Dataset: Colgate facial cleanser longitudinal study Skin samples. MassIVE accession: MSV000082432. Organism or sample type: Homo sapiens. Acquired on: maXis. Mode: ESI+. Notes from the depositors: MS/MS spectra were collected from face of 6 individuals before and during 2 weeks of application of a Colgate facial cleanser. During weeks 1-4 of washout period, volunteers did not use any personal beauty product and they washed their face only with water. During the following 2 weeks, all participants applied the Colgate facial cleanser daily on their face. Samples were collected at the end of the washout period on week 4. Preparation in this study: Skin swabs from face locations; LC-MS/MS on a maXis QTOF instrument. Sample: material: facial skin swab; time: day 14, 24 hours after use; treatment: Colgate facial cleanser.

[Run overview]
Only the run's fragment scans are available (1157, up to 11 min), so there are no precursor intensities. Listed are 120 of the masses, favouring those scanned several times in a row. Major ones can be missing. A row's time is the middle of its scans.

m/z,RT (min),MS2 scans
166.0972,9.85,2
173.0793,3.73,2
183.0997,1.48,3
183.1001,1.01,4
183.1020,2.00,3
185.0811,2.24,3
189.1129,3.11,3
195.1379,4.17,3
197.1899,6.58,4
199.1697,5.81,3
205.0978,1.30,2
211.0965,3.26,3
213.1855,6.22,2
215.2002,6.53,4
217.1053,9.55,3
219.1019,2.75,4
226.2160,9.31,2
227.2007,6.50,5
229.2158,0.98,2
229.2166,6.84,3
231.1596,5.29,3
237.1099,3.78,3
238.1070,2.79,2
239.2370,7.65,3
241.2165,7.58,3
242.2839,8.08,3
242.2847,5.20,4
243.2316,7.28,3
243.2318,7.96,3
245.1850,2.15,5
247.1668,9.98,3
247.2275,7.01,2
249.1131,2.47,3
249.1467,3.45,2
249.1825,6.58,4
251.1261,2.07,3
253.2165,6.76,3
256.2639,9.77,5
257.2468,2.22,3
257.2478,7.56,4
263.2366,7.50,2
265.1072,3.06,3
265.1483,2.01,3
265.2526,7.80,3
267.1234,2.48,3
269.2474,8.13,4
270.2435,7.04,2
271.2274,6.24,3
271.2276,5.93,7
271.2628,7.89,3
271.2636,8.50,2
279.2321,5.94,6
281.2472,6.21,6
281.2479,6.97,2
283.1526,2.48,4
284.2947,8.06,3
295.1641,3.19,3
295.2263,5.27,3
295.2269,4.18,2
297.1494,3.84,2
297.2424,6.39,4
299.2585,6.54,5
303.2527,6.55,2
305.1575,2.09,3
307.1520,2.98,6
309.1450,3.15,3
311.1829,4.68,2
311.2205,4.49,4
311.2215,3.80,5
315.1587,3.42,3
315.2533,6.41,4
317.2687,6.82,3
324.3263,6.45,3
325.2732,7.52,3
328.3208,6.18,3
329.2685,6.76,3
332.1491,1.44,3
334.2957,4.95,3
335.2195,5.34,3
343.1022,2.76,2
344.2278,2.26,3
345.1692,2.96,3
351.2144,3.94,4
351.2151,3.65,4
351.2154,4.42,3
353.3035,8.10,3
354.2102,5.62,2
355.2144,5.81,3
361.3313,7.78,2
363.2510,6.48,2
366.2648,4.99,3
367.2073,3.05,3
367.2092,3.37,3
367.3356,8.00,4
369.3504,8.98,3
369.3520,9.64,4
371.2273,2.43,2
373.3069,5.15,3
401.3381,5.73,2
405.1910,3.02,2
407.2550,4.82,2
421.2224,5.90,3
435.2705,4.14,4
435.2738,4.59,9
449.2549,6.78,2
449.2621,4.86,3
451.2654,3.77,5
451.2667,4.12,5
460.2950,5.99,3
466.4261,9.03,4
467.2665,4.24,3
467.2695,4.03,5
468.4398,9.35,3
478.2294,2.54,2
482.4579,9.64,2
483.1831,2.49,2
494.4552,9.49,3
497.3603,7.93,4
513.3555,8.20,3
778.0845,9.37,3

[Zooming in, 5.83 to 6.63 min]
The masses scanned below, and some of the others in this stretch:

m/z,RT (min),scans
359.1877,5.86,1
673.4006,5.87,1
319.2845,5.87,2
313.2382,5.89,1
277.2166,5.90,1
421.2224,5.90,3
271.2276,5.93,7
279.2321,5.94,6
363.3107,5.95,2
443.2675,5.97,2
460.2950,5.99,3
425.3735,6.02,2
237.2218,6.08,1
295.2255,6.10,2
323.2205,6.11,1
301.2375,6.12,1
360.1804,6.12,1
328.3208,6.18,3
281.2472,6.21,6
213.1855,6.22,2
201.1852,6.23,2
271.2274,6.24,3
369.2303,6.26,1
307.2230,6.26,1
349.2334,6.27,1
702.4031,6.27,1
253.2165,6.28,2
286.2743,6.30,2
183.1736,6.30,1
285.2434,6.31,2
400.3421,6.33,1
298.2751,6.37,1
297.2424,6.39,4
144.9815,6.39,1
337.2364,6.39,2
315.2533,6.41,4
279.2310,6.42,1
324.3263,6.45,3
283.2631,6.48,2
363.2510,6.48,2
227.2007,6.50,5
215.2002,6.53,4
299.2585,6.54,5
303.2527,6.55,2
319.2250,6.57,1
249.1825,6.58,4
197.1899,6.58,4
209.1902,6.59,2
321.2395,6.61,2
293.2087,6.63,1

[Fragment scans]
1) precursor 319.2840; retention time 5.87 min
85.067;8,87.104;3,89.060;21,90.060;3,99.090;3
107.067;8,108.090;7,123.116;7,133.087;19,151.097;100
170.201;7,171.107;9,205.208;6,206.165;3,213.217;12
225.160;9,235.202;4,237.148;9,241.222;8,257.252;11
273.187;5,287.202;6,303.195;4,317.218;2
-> C18H39O4+; most likely C18H38O4 as [M+H]+. No structure assigned.
Ranked candidates for C18H38O4 [M+H]+: Triethylene Glycol Monododecyl Ether, CCCCCCCCCCCCOCCOCCOCCO: 0.20; not listed: 0.80
Annotated peaks: m/z 151.097 C6H15O4+

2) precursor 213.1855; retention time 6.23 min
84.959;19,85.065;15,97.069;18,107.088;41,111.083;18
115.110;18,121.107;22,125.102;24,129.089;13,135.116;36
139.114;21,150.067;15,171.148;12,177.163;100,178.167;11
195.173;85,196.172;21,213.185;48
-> Ion formula C13H25O2+; adduct and structure open. A better scan would help confirm this.

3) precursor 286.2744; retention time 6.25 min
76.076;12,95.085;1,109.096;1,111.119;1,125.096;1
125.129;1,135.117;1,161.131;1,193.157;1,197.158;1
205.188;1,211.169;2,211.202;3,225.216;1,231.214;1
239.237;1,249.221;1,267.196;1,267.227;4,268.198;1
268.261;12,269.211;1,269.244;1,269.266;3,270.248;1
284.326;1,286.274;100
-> C17H36NO2+; most likely C17H35NO2 as [M+H]+. No structure assigned.

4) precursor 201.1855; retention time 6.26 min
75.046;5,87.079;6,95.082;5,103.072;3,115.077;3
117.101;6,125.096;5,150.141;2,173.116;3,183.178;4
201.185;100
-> Best ion formula, uncertain: C12H25O2+.

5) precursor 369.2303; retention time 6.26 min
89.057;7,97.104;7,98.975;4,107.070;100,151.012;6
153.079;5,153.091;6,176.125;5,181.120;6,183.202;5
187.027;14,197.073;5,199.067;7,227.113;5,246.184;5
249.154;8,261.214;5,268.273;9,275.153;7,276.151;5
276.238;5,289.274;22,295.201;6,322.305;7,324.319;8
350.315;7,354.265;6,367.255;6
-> C17H37O6S+; most likely C17H36O6S as [M+H]+. No structure assigned. Likely class: Organic sulfuric acids and derivatives. A better scan would help confirm this.
Ranked candidates for C17H36O6S [M+H]+: 2-(2-tridecoxyethoxy)ethyl hydrogen sulfate, CCCCCCCCCCCCCOCCOCCOS(=O)(=O)O: 0.33; 2-(2-tridecan-2-yloxyethoxy)ethyl hydrogen sulfate, CCCCCCCCCCCC(C)OCCOCCOS(=O)(=O)O: 0.09; not listed: 0.58
Annotated peaks: m/z 98.975 H3O4S+; m/z 107.070 C4H11O3+; m/z 153.091 C9H13O2+; m/z 187.027 C4H11O6S+; m/z 249.154 C12H25O3S+; m/z 289.274 C17H37O3+

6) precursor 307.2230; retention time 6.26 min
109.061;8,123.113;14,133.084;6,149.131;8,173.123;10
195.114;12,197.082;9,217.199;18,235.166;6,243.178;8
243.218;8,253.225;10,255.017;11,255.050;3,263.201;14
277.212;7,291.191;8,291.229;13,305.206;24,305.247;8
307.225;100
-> Ion formula C17H32NaO3+; adduct and structure open. This ion alone may not settle the call.

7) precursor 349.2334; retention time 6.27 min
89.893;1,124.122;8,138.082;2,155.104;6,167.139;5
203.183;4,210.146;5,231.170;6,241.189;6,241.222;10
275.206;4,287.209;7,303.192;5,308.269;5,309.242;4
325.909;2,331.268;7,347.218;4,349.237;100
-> Best ion formula, uncertain: C21H33O4+. A better scan would help confirm this.

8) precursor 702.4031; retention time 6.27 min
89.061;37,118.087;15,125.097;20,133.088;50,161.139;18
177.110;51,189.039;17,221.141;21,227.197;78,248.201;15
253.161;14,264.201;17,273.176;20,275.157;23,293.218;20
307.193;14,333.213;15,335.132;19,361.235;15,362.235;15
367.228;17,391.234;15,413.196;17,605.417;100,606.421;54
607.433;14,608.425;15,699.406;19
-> Best ion formula, uncertain: C30H65NNaO13S+. This ion alone may not settle the call.
Annotated peaks: m/z 89.061 C4H9O2+; m/z 118.087 C5H12NO2+; m/z 125.097 C8H13O+; m/z 248.201 C16H26NO+; m/z 264.201 C13H30NO2S+; m/z 391.234 C17H36NaO8+; m/z 606.421 C29H61NNaO10+

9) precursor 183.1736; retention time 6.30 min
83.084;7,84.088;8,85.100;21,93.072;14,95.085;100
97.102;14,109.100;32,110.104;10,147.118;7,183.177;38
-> C12H23O+; most likely C12H24O2 as [M+H-H2O]+. No structure assigned. A better scan would help confirm this.
Ranked candidates for C12H24O2 [M+H-H2O]+: Dodecanoic acid, CCCCCCCCCCCC(=O)O: 0.23; not listed: 0.77
Annotated peaks: m/z 83.084 C6H11+; m/z 95.085 C7H11+; m/z 97.102 C7H13+

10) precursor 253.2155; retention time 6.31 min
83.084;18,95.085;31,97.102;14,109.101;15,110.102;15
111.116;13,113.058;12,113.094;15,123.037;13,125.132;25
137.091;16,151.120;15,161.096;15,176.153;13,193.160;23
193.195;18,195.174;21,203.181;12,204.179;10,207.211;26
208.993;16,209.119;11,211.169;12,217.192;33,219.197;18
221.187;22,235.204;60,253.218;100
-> Ion formula C16H29O2+; adduct and structure open.

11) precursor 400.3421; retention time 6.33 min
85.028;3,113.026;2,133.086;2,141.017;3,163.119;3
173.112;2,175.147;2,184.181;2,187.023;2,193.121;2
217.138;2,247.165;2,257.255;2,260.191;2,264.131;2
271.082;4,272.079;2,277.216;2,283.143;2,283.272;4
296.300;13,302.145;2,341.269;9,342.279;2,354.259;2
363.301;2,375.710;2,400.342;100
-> Best ion formula, uncertain: C23H46NO4+.

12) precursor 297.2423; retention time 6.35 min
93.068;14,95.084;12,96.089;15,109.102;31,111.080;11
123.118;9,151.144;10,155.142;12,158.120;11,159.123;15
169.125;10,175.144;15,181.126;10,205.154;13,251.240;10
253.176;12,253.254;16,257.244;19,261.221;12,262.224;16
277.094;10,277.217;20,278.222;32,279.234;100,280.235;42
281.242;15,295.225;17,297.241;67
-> Ion formula C18H33O3+; adduct and structure open.

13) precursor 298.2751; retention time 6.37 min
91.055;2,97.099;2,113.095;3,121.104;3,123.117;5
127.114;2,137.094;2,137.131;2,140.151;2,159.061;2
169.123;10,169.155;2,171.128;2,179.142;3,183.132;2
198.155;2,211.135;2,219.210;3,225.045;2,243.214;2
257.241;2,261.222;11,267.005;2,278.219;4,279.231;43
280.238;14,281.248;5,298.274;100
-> Best ion formula, uncertain: C18H36NO2+.

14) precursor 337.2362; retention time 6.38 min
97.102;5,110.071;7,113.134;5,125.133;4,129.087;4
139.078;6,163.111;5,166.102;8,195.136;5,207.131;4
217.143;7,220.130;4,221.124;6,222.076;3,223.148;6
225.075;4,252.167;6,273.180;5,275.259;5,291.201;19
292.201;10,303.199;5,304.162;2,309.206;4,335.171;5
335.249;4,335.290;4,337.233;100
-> Best ion formula, uncertain: C18H34NaO4+. This ion alone may not settle the call.

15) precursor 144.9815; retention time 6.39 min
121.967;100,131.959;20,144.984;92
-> Best ion formula, uncertain: C5H2N2NaS+. A better scan would help confirm this. Some main peaks are unassigned, so the spectrum may be mixed.

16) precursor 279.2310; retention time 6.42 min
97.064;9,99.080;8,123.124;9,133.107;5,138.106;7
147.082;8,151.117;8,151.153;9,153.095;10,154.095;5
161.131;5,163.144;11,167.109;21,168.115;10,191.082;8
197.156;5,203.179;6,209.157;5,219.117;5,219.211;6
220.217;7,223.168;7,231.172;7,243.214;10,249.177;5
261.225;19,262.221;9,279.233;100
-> Ion formula C18H31O2+; adduct and structure open.

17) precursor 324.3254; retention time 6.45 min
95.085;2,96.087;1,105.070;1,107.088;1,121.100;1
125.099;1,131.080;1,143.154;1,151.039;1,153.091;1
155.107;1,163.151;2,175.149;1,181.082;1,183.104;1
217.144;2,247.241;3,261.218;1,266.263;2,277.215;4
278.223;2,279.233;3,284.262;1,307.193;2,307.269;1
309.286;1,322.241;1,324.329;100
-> Best ion formula, uncertain: C21H42NO+. A better scan would help confirm this.

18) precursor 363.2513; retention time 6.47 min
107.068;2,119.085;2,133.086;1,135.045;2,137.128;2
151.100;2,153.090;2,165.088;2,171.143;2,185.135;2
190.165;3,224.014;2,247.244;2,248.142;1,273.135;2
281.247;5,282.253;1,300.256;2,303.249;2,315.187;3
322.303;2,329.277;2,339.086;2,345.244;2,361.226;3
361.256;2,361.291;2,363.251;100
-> Best ion formula, uncertain: C22H35O4+. A better scan would help confirm this.

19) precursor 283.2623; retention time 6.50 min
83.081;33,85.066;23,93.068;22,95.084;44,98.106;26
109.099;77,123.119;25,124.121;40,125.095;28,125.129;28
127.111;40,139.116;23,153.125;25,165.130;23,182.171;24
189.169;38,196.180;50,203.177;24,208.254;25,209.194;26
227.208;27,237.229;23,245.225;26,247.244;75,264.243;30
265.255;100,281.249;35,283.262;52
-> Ion formula C18H35O2+; adduct and structure open. Some main peaks are unassigned, so the spectrum may be mixed.

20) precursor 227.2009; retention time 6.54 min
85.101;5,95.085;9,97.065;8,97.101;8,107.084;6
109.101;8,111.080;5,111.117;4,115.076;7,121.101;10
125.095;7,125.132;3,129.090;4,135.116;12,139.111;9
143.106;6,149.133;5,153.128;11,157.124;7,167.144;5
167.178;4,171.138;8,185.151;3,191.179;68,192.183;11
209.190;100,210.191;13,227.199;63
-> Tentatively delta-Tetradecalactone, CCCCCCCCCC1CCCC(=O)O1 or a related isomer (C14H26O2, [M+H]+).
Ranked candidates for C14H26O2 [M+H]+: delta-Tetradecalactone, CCCCCCCCCC1CCCC(=O)O1: 0.36; gamma-Tetradecalactone, CCCCCCCCCCC1CCC(=O)O1: 0.07; 8-heptyloxocan-2-one, CCCCCCCC1CCCCCC(=O)O1: 0.04; not listed: 0.53
Annotated peaks: m/z 85.101 C6H13+; m/z 95.085 C7H11+; m/z 97.065 C6H9O+; m/z 97.101 C7H13+; m/z 109.101 C8H13+; m/z 111.080 C7H11O+; m/z 115.076 C6H11O2+; m/z 121.101 C9H13+; m/z 139.111 C9H15O+; m/z 143.106 C8H15O2+; m/z 149.133 C11H17+; m/z 153.128 C10H17O+; m/z 157.124 C9H17O2+; m/z 167.144 C11H19O+; m/z 171.138 C10H19O2+; m/z 191.179 C14H23+; m/z 209.190 C14H25O+; m/z 227.199 C14H27O2+ precursor

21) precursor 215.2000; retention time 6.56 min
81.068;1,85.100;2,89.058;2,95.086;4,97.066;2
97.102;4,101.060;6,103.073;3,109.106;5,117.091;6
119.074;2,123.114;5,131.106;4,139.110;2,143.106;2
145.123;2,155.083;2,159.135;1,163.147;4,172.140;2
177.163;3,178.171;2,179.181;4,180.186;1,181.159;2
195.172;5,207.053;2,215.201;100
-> Ion formula C13H27O2+; adduct and structure open. A better scan would help confirm this.
Ranked candidates for C13H26O2 [M+H]+: Undecyl acetate, CCCCCCCCCCCOC(C)=O: 0.05; methyl 4,6-dimethyldecanoate, CCCCC(C)CC(C)CCC(=O)OC: 0.03; not listed: 0.92
Annotated peaks: m/z 85.100 C6H13+; m/z 95.086 C7H11+; m/z 97.066 C6H9O+; m/z 97.102 C7H13+; m/z 101.060 C5H9O2+; m/z 117.091 C6H13O2+; m/z 131.106 C7H15O2+; m/z 143.106 C8H15O2+; m/z 145.123 C8H17O2+; m/z 163.147 C12H19+; m/z 179.181 C13H23+; m/z 181.159 C12H21O+; m/z 215.201 C13H27O2+ precursor

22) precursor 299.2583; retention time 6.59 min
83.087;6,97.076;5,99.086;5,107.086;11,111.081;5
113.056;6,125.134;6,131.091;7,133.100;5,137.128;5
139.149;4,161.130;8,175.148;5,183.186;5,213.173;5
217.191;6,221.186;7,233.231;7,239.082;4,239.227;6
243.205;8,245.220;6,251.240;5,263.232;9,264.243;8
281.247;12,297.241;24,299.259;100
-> Ion formula C18H35O3+; adduct and structure open.

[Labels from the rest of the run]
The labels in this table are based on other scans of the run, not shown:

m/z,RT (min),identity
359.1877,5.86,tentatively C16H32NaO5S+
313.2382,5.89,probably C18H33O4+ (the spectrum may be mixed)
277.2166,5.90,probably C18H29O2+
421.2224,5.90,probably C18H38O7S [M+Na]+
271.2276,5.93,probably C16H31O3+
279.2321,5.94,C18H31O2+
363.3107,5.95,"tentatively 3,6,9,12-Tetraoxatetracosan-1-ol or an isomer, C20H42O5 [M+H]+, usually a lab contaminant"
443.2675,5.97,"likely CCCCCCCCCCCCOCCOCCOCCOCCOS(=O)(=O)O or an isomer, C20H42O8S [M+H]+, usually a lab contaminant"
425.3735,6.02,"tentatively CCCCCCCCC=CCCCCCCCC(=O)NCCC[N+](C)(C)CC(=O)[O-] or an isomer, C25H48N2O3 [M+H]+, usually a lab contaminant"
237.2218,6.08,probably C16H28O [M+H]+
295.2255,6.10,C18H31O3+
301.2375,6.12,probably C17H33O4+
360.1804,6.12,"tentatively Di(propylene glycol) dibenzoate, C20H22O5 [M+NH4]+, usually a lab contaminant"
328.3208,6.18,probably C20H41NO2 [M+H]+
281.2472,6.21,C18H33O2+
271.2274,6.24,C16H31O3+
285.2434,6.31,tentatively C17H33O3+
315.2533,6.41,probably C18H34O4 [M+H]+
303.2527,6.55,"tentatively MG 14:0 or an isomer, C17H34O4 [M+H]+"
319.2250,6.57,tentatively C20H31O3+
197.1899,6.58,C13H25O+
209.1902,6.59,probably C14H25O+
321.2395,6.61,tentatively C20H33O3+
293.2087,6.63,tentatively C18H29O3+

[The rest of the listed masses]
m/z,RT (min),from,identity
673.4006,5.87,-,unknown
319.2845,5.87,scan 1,probably C18H38O4 [M+H]+
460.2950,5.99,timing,"probably [M+NH4]+ of the molecule that gives 443.2675 (likely CCCCCCCCCCCCOCCOCCOCCOCCOS(=O)(=O)O or an isomer), usually a lab contaminant"
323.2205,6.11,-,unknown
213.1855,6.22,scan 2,probably C13H25O2+
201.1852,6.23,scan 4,tentatively C12H25O2+
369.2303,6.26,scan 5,probably C17H36O6S [M+H]+
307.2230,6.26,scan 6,probably C17H32NaO3+
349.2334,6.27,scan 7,tentatively C21H33O4+
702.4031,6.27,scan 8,tentatively C30H65NNaO13S+
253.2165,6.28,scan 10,probably C16H29O2+
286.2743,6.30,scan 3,probably C17H35NO2 [M+H]+
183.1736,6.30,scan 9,probably C12H24O2 [M+H-H2O]+
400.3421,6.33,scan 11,tentatively C23H46NO4+
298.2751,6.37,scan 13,tentatively C18H36NO2+
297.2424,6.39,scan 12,probably C18H33O3+
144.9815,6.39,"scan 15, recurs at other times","tentatively C5H2N2NaS+ (the spectrum may be mixed) (perhaps background, or a peak's tail)"
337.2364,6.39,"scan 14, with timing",probably [M+Na]+ of the molecule that gives 315.2533 (C18H34O4)
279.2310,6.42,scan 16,probably C18H31O2+
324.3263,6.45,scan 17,tentatively C21H42NO+
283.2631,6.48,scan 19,probably C18H35O2+ (the spectrum may be mixed)
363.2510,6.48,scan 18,tentatively C22H35O4+
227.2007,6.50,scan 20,"tentatively delta-Tetradecalactone or an isomer, C14H26O2 [M+H]+"
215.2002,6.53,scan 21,probably C13H27O2+
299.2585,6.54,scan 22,probably C18H35O3+
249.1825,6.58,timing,probably [M+Na]+ of the molecule that gives 227.2007 (tentatively delta-Tetradecalactone or an isomer)

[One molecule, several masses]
- At 5.97 min, 2 masses probably come from one molecule, likely CCCCCCCCCCCCOCCOCCOCCOCCOS(=O)(=O)O or an isomer (C20H42O8S), usually a lab contaminant: 443.2675 [M+H]+ and 460.2950 [M+NH4]+.
- At 6.41 min, 2 masses probably come from one molecule, C18H34O4: 315.2533 [M+H]+ and 337.2364 [M+Na]+.
- At 6.50 min, 2 masses probably come from one molecule, tentatively delta-Tetradecalactone or an isomer (C14H26O2): 227.2007 [M+H]+ and 249.1825 [M+Na]+.